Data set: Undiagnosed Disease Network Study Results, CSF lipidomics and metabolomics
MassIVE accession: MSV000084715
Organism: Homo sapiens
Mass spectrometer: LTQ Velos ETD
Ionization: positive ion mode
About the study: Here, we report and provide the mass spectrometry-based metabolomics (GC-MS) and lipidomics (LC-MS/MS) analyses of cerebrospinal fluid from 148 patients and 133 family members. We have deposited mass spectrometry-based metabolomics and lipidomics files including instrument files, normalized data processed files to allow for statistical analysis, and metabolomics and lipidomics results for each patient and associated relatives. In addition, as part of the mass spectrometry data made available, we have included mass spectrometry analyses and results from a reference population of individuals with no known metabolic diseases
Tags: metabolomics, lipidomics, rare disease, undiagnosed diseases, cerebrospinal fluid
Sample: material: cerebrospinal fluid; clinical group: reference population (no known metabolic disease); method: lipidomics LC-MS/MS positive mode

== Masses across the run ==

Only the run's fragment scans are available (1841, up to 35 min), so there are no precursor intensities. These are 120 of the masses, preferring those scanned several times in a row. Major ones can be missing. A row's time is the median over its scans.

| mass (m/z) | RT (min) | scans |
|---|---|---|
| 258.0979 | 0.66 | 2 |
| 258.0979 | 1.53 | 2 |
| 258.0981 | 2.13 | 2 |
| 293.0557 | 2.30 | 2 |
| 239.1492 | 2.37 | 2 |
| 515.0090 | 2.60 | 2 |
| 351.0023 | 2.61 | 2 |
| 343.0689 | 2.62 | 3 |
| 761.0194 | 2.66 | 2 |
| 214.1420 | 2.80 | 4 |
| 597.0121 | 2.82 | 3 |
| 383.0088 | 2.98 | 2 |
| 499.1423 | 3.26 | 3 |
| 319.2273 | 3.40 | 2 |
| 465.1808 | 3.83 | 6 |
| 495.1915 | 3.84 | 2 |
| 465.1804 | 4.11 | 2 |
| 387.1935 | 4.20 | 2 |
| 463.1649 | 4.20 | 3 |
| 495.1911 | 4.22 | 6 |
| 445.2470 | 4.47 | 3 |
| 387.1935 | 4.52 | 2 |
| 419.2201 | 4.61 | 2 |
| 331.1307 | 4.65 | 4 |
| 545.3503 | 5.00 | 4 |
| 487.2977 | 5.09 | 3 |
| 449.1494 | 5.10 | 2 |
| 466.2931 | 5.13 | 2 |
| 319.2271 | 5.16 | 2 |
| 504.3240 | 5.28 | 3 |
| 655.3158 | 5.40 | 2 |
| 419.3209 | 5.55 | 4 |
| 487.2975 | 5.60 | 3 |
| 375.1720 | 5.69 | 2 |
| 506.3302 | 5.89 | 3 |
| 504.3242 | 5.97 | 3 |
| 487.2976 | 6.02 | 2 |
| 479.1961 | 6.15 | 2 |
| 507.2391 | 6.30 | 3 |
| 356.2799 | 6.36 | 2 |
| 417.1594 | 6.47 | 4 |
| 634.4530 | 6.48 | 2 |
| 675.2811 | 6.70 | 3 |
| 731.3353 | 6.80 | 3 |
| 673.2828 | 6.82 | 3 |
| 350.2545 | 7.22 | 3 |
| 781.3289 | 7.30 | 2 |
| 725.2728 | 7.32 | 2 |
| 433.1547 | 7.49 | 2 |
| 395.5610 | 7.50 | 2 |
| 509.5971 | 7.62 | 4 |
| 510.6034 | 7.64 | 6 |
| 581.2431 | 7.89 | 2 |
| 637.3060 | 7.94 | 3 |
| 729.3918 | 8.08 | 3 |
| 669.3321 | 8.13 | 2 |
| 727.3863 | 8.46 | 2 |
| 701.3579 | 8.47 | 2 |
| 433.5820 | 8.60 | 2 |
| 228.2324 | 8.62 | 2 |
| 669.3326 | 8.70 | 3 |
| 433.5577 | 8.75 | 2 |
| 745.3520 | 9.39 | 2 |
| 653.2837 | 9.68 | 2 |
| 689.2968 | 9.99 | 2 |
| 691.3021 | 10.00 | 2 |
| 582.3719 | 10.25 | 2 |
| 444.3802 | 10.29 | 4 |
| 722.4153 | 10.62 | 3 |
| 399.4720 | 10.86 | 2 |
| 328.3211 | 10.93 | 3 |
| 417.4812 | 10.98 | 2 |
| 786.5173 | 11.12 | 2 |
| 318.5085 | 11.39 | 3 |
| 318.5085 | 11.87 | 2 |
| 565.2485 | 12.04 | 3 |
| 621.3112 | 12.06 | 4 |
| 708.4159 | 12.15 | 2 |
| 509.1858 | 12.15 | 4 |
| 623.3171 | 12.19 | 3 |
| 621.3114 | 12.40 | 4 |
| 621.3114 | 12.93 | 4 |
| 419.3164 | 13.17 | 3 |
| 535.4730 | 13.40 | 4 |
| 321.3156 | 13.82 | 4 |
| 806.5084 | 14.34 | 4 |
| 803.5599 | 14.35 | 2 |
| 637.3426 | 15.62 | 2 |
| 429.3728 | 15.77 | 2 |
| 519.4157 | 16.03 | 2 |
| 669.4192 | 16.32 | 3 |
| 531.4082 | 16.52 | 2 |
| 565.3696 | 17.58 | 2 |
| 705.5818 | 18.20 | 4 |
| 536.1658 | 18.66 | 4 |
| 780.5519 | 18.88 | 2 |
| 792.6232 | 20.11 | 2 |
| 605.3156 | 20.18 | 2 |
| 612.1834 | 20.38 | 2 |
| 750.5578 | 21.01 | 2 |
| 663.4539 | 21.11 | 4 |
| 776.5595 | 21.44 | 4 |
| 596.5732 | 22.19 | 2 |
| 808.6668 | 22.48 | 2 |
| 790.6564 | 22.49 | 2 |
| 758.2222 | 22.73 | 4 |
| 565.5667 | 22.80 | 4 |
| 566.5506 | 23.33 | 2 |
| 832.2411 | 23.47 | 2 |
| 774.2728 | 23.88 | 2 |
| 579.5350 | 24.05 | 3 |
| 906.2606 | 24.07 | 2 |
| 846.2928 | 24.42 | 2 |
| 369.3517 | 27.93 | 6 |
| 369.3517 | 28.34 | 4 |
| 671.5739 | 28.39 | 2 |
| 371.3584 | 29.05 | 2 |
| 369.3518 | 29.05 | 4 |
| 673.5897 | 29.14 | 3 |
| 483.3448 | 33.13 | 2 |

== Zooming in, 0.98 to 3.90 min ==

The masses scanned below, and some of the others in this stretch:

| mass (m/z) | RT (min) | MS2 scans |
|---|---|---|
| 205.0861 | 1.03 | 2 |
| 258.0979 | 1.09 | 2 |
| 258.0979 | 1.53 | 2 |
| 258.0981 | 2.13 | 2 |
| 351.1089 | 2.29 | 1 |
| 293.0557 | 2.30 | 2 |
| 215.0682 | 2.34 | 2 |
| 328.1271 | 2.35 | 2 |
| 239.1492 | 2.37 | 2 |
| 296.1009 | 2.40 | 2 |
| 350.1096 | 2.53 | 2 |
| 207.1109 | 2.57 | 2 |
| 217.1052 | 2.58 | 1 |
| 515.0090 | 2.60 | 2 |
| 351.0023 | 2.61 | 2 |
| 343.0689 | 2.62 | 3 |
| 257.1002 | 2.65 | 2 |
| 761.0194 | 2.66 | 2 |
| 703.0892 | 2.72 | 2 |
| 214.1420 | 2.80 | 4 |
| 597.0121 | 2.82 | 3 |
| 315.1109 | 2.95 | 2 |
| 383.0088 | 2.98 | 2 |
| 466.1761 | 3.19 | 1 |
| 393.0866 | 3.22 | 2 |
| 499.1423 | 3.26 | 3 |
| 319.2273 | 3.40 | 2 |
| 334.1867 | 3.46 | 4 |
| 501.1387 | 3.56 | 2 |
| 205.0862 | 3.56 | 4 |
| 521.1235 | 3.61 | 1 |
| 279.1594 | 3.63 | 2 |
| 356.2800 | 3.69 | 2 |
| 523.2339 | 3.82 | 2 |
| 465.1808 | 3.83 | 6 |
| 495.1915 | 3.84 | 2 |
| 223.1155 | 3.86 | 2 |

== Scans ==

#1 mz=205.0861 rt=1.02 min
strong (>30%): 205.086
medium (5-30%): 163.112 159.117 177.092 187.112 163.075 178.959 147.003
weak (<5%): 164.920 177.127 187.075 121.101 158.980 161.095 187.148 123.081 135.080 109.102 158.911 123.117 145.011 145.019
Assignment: Best ion formula, uncertain: C12H13O3+. This scan alone may not settle the call.

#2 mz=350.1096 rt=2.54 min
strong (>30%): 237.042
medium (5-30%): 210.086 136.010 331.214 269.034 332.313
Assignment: Unassigned.

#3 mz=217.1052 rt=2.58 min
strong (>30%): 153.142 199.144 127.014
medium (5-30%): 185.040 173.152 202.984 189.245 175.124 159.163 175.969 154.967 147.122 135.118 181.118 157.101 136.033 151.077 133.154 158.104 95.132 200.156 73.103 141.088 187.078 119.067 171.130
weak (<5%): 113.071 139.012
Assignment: Fragments with one fitting formula: 157.101 C12H13+.

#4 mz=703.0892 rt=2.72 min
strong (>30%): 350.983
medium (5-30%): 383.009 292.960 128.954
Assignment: Ranked ion formulas (unconfirmed): C21H29N4O19P2+ 0.28.

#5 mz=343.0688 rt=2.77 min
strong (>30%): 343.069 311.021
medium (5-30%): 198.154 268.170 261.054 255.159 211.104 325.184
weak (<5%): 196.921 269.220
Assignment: Ranked ion formulas (unconfirmed): C13H16N2O7P+ 0.13.

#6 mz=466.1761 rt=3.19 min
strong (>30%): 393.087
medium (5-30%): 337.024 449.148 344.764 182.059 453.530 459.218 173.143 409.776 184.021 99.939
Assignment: No confident match or formula.

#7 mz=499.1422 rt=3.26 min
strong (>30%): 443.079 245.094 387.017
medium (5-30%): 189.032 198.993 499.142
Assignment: Neutral losses: C4H8 to 443.079. Ranked ion formulas (unconfirmed): C15H32O16P+ 0.10.

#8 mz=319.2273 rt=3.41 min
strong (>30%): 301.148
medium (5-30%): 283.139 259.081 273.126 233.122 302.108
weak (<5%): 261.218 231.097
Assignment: Composition C20H31O3+; not identified further. This scan alone may not settle the call. Some main peaks are unassigned, so the spectrum may be mixed.

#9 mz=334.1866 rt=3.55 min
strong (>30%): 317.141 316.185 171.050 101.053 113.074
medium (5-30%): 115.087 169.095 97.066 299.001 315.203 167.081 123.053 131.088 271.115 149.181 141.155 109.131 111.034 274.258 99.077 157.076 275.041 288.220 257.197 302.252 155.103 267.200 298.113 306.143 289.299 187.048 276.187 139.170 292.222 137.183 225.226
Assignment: Composition C15H28NO7+; not identified further. This scan alone may not settle the call. Some main peaks are unassigned, so the spectrum may be mixed.

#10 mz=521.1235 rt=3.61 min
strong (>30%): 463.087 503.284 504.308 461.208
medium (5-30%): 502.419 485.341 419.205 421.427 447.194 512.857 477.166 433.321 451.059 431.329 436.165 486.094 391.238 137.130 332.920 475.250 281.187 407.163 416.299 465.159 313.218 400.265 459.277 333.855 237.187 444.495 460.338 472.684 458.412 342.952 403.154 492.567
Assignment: Best ion formula, uncertain: C31H21O8+. This scan alone may not settle the call.

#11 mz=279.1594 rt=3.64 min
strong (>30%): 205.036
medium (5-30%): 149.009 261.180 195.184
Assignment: Composition C16H23O4+; not identified further. This scan alone may not settle the call. Some main peaks are unassigned, so the spectrum may be mixed.

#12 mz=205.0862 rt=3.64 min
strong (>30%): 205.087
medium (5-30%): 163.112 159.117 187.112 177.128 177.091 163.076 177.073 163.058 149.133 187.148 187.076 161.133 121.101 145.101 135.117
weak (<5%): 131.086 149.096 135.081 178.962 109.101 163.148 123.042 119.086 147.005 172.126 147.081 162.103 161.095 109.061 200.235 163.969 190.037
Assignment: Best ion formula, uncertain: C12H13O3+. This scan alone may not settle the call.

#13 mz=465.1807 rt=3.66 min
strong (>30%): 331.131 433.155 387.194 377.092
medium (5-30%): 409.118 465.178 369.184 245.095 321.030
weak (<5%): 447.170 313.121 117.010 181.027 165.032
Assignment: Neutral losses: CH4O to 433.155, C4H8 to 409.118. Ranked ion formulas (unconfirmed): C21H29N4O6S+ 0.18.

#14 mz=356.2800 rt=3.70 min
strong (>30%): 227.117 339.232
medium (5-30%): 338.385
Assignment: Composition C20H38NO4+; not identified further. This scan alone may not settle the call.

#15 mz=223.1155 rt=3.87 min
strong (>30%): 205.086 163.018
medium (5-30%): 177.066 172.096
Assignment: Composition C13H19OS+; not identified further. This scan alone may not settle the call. Some main peaks are unassigned, so the spectrum may be mixed.

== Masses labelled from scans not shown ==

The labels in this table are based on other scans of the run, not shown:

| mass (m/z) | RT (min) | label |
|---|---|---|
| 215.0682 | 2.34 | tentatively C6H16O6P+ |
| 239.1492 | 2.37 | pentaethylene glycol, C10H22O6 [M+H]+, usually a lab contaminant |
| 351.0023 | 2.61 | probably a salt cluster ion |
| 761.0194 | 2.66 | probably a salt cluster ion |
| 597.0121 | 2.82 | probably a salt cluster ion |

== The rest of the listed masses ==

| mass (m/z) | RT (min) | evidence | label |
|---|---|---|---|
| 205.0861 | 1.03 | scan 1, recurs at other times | tentatively C12H13O3+ (perhaps background, or a peak's tail) |
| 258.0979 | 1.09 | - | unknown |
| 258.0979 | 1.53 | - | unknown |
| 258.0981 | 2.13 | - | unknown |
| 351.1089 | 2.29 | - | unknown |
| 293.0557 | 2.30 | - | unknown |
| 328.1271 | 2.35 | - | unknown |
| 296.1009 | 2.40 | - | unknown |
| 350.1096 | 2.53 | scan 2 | unknown |
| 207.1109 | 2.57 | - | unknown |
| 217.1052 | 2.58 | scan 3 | unknown |
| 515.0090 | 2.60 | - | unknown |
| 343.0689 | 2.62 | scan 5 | unknown |
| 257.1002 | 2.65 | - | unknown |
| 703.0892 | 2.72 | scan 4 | unknown |
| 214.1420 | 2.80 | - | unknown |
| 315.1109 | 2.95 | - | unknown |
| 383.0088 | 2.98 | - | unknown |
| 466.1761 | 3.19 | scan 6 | unknown |
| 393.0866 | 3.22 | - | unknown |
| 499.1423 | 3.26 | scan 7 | unknown |
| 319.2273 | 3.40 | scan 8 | probably C20H31O3+ (the spectrum may be mixed) |
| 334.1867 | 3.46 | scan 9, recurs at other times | probably C15H28NO7+ (the spectrum may be mixed) (perhaps background, or a peak's tail) |
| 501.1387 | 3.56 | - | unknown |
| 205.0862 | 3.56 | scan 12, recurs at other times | tentatively C12H13O3+ (perhaps background, or a peak's tail) |
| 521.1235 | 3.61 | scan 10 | tentatively C31H21O8+ |
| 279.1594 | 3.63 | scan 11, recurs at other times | probably C16H23O4+ (the spectrum may be mixed) (perhaps background, or a peak's tail) |
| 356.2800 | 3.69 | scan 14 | probably C20H38NO4+ |
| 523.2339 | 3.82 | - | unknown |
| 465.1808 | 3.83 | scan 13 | unknown |
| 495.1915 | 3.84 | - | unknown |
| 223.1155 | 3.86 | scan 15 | probably C13H19OS+ (the spectrum may be mixed) |